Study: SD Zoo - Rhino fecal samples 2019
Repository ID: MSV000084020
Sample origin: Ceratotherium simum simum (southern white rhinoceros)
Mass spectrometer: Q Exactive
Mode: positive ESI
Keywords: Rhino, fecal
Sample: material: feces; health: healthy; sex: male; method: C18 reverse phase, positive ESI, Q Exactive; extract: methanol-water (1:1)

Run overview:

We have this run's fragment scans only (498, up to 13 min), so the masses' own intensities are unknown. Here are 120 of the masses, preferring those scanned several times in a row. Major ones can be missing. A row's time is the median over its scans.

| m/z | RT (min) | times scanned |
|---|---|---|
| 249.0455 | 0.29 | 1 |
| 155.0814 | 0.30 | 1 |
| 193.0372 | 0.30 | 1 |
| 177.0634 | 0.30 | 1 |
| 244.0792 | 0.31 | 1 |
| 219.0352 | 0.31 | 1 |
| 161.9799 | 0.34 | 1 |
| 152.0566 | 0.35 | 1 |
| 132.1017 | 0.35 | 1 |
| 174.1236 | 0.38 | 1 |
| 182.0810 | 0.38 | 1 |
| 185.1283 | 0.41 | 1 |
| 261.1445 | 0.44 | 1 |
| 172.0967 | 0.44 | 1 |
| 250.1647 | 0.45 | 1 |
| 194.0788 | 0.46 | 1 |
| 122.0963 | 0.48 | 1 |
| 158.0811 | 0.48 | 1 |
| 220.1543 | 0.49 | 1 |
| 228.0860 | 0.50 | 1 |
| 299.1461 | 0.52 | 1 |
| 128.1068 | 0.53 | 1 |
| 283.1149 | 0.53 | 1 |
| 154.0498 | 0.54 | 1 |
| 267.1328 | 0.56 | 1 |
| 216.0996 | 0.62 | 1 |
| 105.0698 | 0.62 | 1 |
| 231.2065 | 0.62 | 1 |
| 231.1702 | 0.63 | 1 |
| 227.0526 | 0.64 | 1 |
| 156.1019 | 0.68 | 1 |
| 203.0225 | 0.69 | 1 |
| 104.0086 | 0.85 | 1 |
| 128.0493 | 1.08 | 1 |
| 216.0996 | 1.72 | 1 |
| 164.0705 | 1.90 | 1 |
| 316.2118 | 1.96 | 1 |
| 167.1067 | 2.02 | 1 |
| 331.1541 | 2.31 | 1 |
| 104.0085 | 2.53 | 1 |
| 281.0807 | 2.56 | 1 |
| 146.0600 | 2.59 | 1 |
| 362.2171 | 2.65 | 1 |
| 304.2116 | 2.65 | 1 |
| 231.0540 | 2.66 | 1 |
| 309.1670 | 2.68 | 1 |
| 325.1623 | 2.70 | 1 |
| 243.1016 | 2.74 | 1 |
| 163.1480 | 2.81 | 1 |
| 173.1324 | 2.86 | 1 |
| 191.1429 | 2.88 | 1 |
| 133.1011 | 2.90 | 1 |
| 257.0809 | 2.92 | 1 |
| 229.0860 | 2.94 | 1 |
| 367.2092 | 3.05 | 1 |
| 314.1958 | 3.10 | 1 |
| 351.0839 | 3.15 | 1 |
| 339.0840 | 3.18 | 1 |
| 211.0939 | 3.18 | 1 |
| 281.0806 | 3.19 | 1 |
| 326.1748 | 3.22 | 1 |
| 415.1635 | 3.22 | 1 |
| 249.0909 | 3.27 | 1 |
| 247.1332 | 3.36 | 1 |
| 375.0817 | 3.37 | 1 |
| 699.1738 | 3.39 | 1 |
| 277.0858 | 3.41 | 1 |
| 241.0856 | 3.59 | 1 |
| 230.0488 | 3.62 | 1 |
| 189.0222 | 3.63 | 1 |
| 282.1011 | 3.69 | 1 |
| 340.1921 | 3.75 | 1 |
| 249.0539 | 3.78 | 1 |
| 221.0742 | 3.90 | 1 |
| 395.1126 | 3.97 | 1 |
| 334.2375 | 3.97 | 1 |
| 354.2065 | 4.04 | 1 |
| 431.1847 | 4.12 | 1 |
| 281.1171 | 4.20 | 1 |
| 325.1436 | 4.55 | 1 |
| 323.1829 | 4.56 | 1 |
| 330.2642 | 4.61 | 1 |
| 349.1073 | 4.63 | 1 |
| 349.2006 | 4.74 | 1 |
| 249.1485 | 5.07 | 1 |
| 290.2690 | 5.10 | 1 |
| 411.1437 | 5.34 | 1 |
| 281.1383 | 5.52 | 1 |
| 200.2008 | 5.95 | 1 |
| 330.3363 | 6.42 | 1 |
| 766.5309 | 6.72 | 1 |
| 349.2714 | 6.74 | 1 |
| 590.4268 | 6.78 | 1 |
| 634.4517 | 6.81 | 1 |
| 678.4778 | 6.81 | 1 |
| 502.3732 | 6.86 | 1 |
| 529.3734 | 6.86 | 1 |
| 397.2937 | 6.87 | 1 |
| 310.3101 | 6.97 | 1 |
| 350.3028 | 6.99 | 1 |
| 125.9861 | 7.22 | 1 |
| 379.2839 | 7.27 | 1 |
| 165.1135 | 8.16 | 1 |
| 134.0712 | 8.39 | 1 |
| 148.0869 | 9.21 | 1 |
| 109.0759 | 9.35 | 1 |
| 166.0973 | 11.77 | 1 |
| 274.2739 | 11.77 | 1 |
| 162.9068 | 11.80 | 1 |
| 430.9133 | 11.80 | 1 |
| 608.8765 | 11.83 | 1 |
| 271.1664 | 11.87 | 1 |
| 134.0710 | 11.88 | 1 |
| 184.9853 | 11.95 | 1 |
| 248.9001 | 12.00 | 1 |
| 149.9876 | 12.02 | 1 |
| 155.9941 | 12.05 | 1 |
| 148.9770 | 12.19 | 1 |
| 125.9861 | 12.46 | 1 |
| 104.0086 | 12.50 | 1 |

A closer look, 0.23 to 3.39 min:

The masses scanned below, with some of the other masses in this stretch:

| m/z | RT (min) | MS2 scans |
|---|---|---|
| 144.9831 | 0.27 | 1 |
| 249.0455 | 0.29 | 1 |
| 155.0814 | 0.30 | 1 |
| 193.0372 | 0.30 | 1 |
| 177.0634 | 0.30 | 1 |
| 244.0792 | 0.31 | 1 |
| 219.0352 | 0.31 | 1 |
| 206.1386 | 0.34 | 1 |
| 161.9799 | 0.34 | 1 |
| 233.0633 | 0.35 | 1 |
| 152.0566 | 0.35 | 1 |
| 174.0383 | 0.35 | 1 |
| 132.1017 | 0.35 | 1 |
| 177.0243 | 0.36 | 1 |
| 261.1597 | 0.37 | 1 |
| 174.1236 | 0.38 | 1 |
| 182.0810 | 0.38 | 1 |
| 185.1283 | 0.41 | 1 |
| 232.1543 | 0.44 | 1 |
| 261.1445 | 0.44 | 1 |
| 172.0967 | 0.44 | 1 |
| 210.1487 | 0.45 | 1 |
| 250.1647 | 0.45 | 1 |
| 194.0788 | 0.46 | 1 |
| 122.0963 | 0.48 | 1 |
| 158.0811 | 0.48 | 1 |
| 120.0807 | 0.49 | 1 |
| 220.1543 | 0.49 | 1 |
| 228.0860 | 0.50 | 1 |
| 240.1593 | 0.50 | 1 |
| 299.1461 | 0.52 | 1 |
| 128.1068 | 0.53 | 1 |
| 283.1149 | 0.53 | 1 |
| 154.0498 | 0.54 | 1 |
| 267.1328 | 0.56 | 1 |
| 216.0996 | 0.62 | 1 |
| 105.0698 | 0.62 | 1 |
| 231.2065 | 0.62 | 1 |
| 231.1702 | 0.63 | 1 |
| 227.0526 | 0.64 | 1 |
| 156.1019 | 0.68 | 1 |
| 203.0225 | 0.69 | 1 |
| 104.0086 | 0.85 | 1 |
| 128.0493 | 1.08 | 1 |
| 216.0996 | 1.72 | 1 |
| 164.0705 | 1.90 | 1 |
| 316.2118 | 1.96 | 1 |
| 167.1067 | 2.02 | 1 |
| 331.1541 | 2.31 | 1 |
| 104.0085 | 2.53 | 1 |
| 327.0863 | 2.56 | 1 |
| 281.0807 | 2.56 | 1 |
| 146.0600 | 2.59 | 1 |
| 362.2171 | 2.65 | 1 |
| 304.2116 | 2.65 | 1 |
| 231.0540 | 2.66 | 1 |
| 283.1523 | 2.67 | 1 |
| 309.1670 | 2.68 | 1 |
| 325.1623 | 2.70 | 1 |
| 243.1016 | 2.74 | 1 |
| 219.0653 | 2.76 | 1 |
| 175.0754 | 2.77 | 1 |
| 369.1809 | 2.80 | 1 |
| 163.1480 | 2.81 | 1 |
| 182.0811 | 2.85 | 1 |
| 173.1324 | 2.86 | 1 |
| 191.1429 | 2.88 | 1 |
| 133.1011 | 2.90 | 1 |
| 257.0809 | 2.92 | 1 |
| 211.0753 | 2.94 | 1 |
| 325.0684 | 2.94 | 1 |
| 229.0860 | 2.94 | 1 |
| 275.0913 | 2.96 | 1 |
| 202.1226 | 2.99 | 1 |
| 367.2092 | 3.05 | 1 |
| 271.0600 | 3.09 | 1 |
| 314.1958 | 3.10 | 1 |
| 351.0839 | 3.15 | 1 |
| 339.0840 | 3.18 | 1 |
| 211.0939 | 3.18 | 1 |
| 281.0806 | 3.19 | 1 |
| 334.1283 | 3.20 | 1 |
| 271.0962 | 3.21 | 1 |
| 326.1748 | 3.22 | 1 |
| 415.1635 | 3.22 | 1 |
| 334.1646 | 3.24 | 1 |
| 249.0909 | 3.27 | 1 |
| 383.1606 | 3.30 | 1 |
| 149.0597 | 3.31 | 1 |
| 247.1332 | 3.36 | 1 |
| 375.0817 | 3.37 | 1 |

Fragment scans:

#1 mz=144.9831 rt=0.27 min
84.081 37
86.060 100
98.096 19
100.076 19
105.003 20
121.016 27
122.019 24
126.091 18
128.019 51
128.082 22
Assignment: Ion formula probably C5H2N2NaS+. Some main peaks are unassigned, so the spectrum may be mixed.

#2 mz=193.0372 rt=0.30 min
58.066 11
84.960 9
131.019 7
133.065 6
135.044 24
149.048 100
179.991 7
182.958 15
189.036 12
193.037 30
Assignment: Ion C7H10KN2O2+, likely [M+K]+ of C7H10N2O2; structure open. This ion alone may not settle the call.
Annotated peaks: 58.066 C3H8N+ | 149.048 C6H10KN2+ (loss of CO2) | 193.037 C7H10KN2O2+ (precursor)

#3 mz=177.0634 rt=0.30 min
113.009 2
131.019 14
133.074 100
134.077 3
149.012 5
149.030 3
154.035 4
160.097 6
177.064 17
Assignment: Appears at about the same time as scan 2, and the two masses fit one molecule, C7H10N2O2, as [M+K]+ there and [M+Na]+ here. The ion is then C7H10N2NaO2+.
Annotated peaks: 133.074 C6H10N2Na+ (loss of CO2) | 177.064 C7H10N2NaO2+ (precursor)

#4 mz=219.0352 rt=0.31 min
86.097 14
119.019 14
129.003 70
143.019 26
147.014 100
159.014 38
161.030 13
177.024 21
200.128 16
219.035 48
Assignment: Neutral losses: C2H2O to 177.024, C2H4O2 to 159.014. Formula: undetermined. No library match.

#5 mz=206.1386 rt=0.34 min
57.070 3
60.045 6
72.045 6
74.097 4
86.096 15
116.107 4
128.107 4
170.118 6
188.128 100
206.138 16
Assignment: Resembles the [M+H]+ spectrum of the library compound (CCCCNC(C=O)C(O)C(O)C(O)CO, m/z 236.1492); the precursor differs by -CH2O. Likely C9H19NO4, observed as [M+H]+. The scaffold is a hypothesis.
Annotated peaks: 57.070 C4H9+ | 72.045 C3H6NO+ | 74.097 C4H12N+ | 86.096 C5H12N+ | 116.107 C6H14NO+ (loss of C3H6O3) | 128.107 C7H14NO+ (loss of C2H6O3) | 170.118 C9H16NO2+ (loss of 2 H2O) | 188.128 C9H18NO3+ (loss of H2O) | 206.138 C9H20NO4+ (precursor)

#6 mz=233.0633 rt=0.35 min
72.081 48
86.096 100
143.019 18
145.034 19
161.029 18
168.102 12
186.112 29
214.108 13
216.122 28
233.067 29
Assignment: Formula: undetermined. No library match.

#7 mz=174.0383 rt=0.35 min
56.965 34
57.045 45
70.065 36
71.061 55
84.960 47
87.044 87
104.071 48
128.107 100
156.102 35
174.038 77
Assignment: Small ions: 87.044 C4H7O2+, 70.065 C4H8N+. Commonly read as 70.065 (proline immonium), though other structures fit. Formula: undetermined. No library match.

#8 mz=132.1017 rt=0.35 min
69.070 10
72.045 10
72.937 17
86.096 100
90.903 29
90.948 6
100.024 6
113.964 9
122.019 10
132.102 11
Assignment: Composition C6H14NO2+; not identified further.
Annotated peaks: 69.070 C5H9+ (loss of CH5NO2) | 72.045 C3H6NO+ (loss of C3H8O) | 86.096 C5H12N+ (loss of CH2O2) | 132.102 C6H14NO2+ (precursor)

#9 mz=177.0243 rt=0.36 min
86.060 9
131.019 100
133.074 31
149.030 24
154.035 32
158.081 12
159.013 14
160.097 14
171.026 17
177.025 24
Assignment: Neutral losses: H2O to 159.013, CO to 149.030, CH2O2 to 131.019. Formula: undetermined. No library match.

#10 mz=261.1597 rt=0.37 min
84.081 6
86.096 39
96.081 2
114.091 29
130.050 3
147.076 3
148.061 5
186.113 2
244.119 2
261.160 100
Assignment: Composition C15H21N2O2+; not identified further.
Annotated peaks: 84.081 C5H10N+ | 86.096 C5H12N+ | 96.081 C6H10N+ | 114.091 C6H12NO+ | 261.160 C15H21N2O2+ (precursor)

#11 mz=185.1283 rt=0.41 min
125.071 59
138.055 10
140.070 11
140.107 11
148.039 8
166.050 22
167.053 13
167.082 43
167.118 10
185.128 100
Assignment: Ion C9H17N2O2+, likely [M+H]+ of C9H16N2O2; structure open.
Annotated peaks: 125.071 C6H9N2O+ (loss of C3H8O) | 140.070 C7H10NO2+ (loss of C2H7N) | 140.107 C8H14NO+ (loss of CH3NO) | 167.118 C9H15N2O+ (loss of H2O) | 185.128 C9H17N2O2+ (precursor)

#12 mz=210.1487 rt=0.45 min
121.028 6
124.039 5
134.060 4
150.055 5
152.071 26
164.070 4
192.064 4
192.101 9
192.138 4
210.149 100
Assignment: Composition C12H20NO2+; not identified further.
Annotated peaks: 124.039 C6H6NO2+ (loss of C6H14) | 152.071 C8H10NO2+ (loss of C4H10) | 192.138 C12H18NO+ (loss of H2O) | 210.149 C12H20NO2+ (precursor)

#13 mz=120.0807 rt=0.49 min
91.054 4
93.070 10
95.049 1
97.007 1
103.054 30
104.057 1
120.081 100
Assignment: Composition C8H10N+; not identified further.
Annotated peaks: 91.054 C7H7+ (loss of CH3N) | 93.070 C7H9+ (loss of HCN) | 103.054 C8H7+ (loss of NH3) | 120.081 C8H10N+ (precursor)

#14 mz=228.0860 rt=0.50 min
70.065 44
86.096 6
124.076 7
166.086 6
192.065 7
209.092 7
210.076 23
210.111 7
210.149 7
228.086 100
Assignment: Ion C10H14NO5+, likely [M+H]+ of C10H13NO5; structure open. A better scan would help confirm this.
Annotated peaks: 70.065 C4H8N+ | 124.076 C7H10NO+ | 166.086 C9H12NO2+ (loss of CH2O3) | 192.065 C10H10NO3+ (loss of 2 H2O) | 210.076 C10H12NO4+ (loss of H2O) | 228.086 C10H14NO5+ (precursor)

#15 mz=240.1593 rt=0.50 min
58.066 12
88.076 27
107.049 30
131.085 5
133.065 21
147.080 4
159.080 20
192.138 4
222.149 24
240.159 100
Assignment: Ion C13H22NO3+, likely [M+H]+ of C13H21NO3; structure open.
Annotated peaks: 58.066 C3H8N+ | 88.076 C4H10NO+ | 107.049 C7H7O+ | 131.085 C10H11+ | 147.080 C10H11O+ | 159.080 C11H11O+ | 192.138 C12H18NO+ (loss of CH4O2) | 222.149 C13H20NO2+ (loss of H2O) | 240.159 C13H22NO3+ (precursor)

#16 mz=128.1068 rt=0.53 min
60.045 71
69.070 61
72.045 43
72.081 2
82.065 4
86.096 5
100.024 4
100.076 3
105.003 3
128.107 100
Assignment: Composition C7H14NO+; not identified further.
Annotated peaks: 60.045 C2H6NO+ (loss of C5H8) | 69.070 C5H9+ (loss of C2H5NO) | 72.045 C3H6NO+ (loss of C4H8) | 82.065 C5H8N+ (loss of C2H6O) | 86.096 C5H12N+ (loss of C2H2O) | 100.076 C5H10NO+ (loss of C2H4) | 128.107 C7H14NO+ (precursor)

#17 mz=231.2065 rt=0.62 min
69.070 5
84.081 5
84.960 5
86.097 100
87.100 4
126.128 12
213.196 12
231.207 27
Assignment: Composition C12H27N2O2+; not identified further.
Annotated peaks: 69.070 C5H9+ | 84.081 C5H10N+ | 86.097 C5H12N+ | 126.128 C8H16N+ | 213.196 C12H25N2O+ (loss of H2O) | 231.207 C12H27N2O2+ (precursor)

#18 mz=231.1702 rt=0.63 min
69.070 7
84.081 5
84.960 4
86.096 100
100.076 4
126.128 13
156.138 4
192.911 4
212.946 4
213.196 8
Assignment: Ion C11H23N2O3+, likely [M+H]+ of C11H22N2O3; structure open.
Annotated peaks: 69.070 C5H9+ | 84.081 C5H10N+ | 86.096 C5H12N+ | 100.076 C5H10NO+ | 126.128 C8H16N+ | 156.138 C9H18NO+ (loss of C2H5NO2)

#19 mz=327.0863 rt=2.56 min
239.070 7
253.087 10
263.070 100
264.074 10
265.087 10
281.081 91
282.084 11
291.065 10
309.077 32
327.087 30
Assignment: Ion C18H15O6+, likely [M+H]+ of C18H14O6; structure open.
Annotated peaks: 239.070 C15H11O3+ (loss of C3H4O3) | 253.087 C16H13O3+ (loss of C2H2O3) | 263.070 C17H11O3+ (loss of CH2O2 + H2O) | 265.087 C17H13O3+ (loss of CH2O3) | 281.081 C17H13O4+ (loss of CH2O2) | 291.065 C18H11O4+ (loss of 2 H2O) | 309.077 C18H13O5+ (loss of H2O) | 327.087 C18H15O6+ (precursor)

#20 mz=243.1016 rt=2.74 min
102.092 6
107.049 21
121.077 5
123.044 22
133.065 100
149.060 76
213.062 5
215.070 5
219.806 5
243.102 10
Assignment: Composition C15H15O3+; not identified further.
Annotated peaks: 107.049 C7H7O+ | 123.044 C7H7O2+ | 133.065 C9H9O+ | 149.060 C9H9O2+ (loss of C6H6O) | 215.070 C13H11O3+ (loss of C2H4) | 243.102 C15H15O3+ (precursor)

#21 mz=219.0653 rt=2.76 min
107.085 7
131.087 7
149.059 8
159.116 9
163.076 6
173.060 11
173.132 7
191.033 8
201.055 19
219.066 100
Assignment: Composition C12H11O4+; not identified further.

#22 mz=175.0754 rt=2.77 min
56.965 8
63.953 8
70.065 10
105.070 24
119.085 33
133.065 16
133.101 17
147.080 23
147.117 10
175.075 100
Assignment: Neutral losses: CO to 147.080, C2H2O to 133.065. Small ions: 119.085 C9H11+, 105.070 C8H9+, 70.065 C4H8N+. Commonly read as 70.065 (proline immonium), though other structures fit. Formula: undetermined. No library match.

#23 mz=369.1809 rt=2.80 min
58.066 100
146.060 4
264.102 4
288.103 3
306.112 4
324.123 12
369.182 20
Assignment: Ion C21H25N2O4+, likely [M+H]+ of C21H24N2O4; structure open.
Annotated peaks: 58.066 C3H8N+ | 146.060 C9H8NO+ | 264.102 C17H14NO2+ | 306.112 C19H16NO3+ | 324.123 C19H18NO4+ (loss of C2H7N) | 369.182 C21H25N2O4+ (precursor)

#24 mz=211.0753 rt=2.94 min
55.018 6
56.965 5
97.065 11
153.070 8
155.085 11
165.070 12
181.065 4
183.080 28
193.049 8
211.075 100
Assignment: Composition C14H11O2+; not identified further.
Annotated peaks: 55.018 C3H3O+ | 153.070 C12H9+ (loss of C2H2O2) | 155.085 C12H11+ (loss of C2O2) | 165.070 C13H9+ (loss of CH2O2) | 181.065 C13H9O+ (loss of CH2O) | 183.080 C13H11O+ (loss of CO) | 211.075 C14H11O2+ (precursor)

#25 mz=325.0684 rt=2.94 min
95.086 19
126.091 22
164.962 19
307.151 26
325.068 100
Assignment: Ion formula probably C16H14NaO6+. A better scan would help confirm this.

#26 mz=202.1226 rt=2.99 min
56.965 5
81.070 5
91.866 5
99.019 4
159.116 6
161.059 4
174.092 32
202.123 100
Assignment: Composition C13H16NO+; not identified further.
Annotated peaks: 81.070 C6H9+ | 159.116 C12H15+ (loss of HNCO) | 174.092 C11H12NO+ (loss of C2H4) | 202.123 C13H16NO+ (precursor)
Chance of each structure for C13H15NO [M+H]+: 6-ethoxy-2,4-dimethylquinoline, CCOc1ccc2nc(C)cc(C)c2c1 (0.17) | 3-ethoxy-1,8-dimethylisoquinoline, CCOc1cc2cccc(C)c2c(C)n1 (0.08) | 2-ethoxy-4,8-dimethylquinoline, CCOc1cc(C)c2cccc(C)c2n1 (0.05) | not listed (0.70)

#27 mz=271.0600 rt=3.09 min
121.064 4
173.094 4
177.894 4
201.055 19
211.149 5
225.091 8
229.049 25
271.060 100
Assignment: Composition C15H11O5+; not identified further.
Annotated peaks: 201.055 C12H9O3+ (loss of C3H2O2) | 229.049 C13H9O4+ (loss of C2H2O) | 271.060 C15H11O5+ (precursor)

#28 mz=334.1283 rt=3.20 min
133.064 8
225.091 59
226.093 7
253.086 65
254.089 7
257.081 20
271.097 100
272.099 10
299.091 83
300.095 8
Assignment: Composition C17H20NO6+; not identified further.
Annotated peaks: 133.064 C9H9O+ | 225.091 C15H13O2+ | 253.086 C16H13O3+ | 257.081 C15H13O4+ (loss of C2H7NO2) | 271.097 C16H15O4+ (loss of CH5NO2) | 299.091 C17H15O5+ (loss of H2O + NH3)

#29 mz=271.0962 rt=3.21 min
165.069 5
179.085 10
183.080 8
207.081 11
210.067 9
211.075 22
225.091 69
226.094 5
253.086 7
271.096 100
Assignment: Composition C16H15O4+; not identified further.
Annotated peaks: 165.069 C13H9+ | 179.085 C14H11+ (loss of C2H4O4) | 183.080 C13H11O+ (loss of C3H4O3) | 207.081 C15H11O+ (loss of CH2O2 + H2O) | 210.067 C14H10O2+• | 211.075 C14H11O2+ (loss of C2H4O2) | 225.091 C15H13O2+ (loss of CH2O2) | 253.086 C16H13O3+ (loss of H2O) | 271.096 C16H15O4+ (precursor)

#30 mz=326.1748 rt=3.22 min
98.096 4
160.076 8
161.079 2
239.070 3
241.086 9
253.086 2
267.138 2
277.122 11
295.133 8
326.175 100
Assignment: Composition C20H24NO3+; not identified further.
Annotated peaks: 98.096 C6H12N+ | 160.076 C10H10NO+ | 239.070 C15H11O3+ (loss of C5H13N) | 241.086 C15H13O3+ (loss of C5H11N) | 253.086 C16H13O3+ (loss of C4H11N) | 267.138 C18H19O2+ (loss of C2H5NO) | 277.122 C19H17O2+ | 295.133 C19H19O3+ (loss of CH5N) | 326.175 C20H24NO3+ (precursor)

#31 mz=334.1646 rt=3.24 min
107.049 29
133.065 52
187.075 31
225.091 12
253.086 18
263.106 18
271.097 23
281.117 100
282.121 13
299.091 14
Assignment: Ion C18H24NO5+, likely [M+NH4]+ of C18H20O5; structure open.
Annotated peaks: 107.049 C7H7O+ | 133.065 C9H9O+ | 187.075 C12H11O2+ | 225.091 C15H13O2+ | 253.086 C16H13O3+ | 263.106 C18H15O2+ | 271.097 C16H15O4+ | 281.117 C18H17O3+ (loss of 2 H2O + NH3)

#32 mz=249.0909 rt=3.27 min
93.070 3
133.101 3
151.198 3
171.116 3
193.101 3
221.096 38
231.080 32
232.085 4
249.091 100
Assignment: Ion C17H13O2+, likely [M+H]+ of C17H12O2; structure open.
Annotated peaks: 193.101 C15H13+ (loss of C2O2) | 221.096 C16H13O+ (loss of CO) | 231.080 C17H11O+ (loss of H2O) | 249.091 C17H13O2+ (precursor)

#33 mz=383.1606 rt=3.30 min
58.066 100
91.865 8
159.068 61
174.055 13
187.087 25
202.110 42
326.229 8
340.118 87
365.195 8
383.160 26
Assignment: Tentative formulas, best first: C21H23N2O5+ 0.52. If right, neutral C21H22N2O5, [M+H]+. Under C21H23N2O5+: fragment formulas: 340.118 C19H18NO5+, 187.087 C11H11N2O+, 174.055 C10H8NO2+, 58.066 C3H8N+. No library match.

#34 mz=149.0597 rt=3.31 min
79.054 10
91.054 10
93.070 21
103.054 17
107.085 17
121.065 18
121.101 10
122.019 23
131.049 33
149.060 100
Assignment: Composition C9H9O2+; not identified further.
Annotated peaks: 79.054 C6H7+ (loss of C3H2O2) | 91.054 C7H7+ (loss of C2H2O2) | 93.070 C7H9+ (loss of C2O2) | 103.054 C8H7+ (loss of CH2O2) | 121.065 C8H9O+ (loss of CO) | 131.049 C9H7O+ (loss of H2O) | 149.060 C9H9O2+ (precursor)

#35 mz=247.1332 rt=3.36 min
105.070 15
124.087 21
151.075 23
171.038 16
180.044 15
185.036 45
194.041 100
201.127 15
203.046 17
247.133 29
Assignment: Ion formula probably C15H19O3+. Some main peaks are unassigned, so the spectrum may be mixed.

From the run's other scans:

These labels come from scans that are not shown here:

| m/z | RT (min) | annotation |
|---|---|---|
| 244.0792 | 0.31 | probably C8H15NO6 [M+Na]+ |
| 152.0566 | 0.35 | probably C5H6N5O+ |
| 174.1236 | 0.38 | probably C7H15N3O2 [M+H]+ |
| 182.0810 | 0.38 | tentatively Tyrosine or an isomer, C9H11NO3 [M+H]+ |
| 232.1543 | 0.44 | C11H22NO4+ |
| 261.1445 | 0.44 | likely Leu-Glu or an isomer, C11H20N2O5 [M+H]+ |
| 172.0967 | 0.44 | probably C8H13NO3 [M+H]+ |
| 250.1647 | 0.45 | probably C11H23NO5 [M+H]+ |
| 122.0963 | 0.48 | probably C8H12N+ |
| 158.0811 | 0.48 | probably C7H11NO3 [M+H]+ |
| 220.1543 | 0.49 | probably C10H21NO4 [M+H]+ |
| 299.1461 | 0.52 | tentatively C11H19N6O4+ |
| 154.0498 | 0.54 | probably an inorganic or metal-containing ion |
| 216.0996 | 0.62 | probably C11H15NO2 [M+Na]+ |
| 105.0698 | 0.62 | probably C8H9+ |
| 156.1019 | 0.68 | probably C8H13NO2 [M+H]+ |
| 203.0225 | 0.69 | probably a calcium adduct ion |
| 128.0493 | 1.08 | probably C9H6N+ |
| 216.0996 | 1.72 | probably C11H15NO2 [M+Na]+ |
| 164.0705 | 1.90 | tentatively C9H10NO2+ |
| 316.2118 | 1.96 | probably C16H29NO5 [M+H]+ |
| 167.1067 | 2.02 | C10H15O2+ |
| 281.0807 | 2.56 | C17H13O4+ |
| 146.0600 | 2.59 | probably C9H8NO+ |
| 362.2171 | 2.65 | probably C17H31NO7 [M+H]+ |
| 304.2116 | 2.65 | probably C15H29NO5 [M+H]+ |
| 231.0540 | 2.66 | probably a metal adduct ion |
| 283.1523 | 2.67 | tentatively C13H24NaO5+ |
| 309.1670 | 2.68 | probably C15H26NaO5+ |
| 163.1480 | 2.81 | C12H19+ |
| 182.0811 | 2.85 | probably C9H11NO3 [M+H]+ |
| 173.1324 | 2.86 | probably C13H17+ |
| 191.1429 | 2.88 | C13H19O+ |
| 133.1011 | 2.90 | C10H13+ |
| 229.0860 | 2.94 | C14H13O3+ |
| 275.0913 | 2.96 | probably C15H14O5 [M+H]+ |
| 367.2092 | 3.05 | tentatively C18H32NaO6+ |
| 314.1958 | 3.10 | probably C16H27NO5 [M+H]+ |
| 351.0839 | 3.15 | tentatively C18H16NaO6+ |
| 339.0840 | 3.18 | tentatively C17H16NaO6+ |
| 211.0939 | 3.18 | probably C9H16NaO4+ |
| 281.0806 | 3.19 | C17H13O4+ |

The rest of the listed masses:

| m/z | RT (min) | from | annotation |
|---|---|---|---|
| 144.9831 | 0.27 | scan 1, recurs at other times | tentatively C5H2N2NaS+ (the spectrum may be mixed) (perhaps background, or a peak's tail) |
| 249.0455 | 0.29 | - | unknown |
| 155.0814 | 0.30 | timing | probably [M+H]+ of the molecule that gives 177.0634 (C7H10N2O2) |
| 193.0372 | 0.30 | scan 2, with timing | probably [M+K]+ of the molecule that gives 177.0634 (C7H10N2O2) |
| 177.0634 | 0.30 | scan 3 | probably C7H10N2O2 [M+Na]+ |
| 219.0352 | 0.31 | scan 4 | unknown |
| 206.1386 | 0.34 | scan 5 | probably C9H19NO4 [M+H]+ |
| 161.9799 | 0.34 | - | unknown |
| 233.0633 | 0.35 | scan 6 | unknown |
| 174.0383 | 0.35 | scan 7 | unknown |
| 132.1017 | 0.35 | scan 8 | C6H14NO2+ |
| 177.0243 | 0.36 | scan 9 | unknown |
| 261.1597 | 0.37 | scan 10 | C15H21N2O2+ |
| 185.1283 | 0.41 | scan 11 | probably C9H16N2O2 [M+H]+ |
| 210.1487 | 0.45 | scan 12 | C12H20NO2+ |
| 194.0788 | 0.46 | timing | probably [M+Na]+ of the molecule that gives 172.0967 (C8H13NO3) |
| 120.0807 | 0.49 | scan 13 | C8H10N+ |
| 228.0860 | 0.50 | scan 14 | probably C10H13NO5 [M+H]+ |
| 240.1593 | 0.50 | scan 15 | probably C13H21NO3 [M+H]+ |
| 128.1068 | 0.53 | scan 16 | C7H14NO+ |
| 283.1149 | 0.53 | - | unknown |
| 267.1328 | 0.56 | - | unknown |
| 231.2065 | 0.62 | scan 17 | C12H27N2O2+ |
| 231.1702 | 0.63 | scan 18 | probably C11H22N2O3 [M+H]+ |
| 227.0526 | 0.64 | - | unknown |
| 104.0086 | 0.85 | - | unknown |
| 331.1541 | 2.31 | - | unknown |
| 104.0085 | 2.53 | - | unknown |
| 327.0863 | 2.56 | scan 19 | probably C18H14O6 [M+H]+ |
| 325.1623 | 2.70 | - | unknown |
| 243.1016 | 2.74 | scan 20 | C15H15O3+ |
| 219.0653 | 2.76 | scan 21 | probably C12H11O4+ |
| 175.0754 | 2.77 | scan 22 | unknown |
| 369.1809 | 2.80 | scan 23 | probably C21H24N2O4 [M+H]+ |
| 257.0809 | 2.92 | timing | probably [M+H-H2O]+ of the molecule that gives 275.0913 (C15H14O5) |
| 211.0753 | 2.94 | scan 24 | C14H11O2+ |
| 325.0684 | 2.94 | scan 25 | tentatively C16H14NaO6+ |
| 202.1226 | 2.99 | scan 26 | C13H16NO+ |
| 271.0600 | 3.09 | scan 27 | C15H11O5+ |
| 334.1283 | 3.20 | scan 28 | C17H20NO6+ |
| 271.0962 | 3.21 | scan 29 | C16H15O4+ |
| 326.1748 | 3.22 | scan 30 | C20H24NO3+ |
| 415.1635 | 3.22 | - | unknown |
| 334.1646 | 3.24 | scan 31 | probably C18H20O5 [M+NH4]+ |
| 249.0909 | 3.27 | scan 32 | probably C17H12O2 [M+H]+ |
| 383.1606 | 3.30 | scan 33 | unknown |
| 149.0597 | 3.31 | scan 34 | C9H9O2+ |
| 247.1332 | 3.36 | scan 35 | tentatively C15H19O3+ (the spectrum may be mixed) |
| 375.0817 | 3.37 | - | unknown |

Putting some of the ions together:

- At 0.30 min, 3 masses probably come from one molecule, C7H10N2O2: 177.0634 [M+Na]+, 155.0814 [M+H]+ and 193.0372 [M+K]+.
- At 0.44 min, 2 masses probably come from one molecule, C8H13NO3: 172.0967 [M+H]+ and 194.0788 [M+Na]+.
- At 2.96 min, 2 masses probably come from one molecule, C15H14O5: 275.0913 [M+H]+ and 257.0809 [M+H-H2O]+.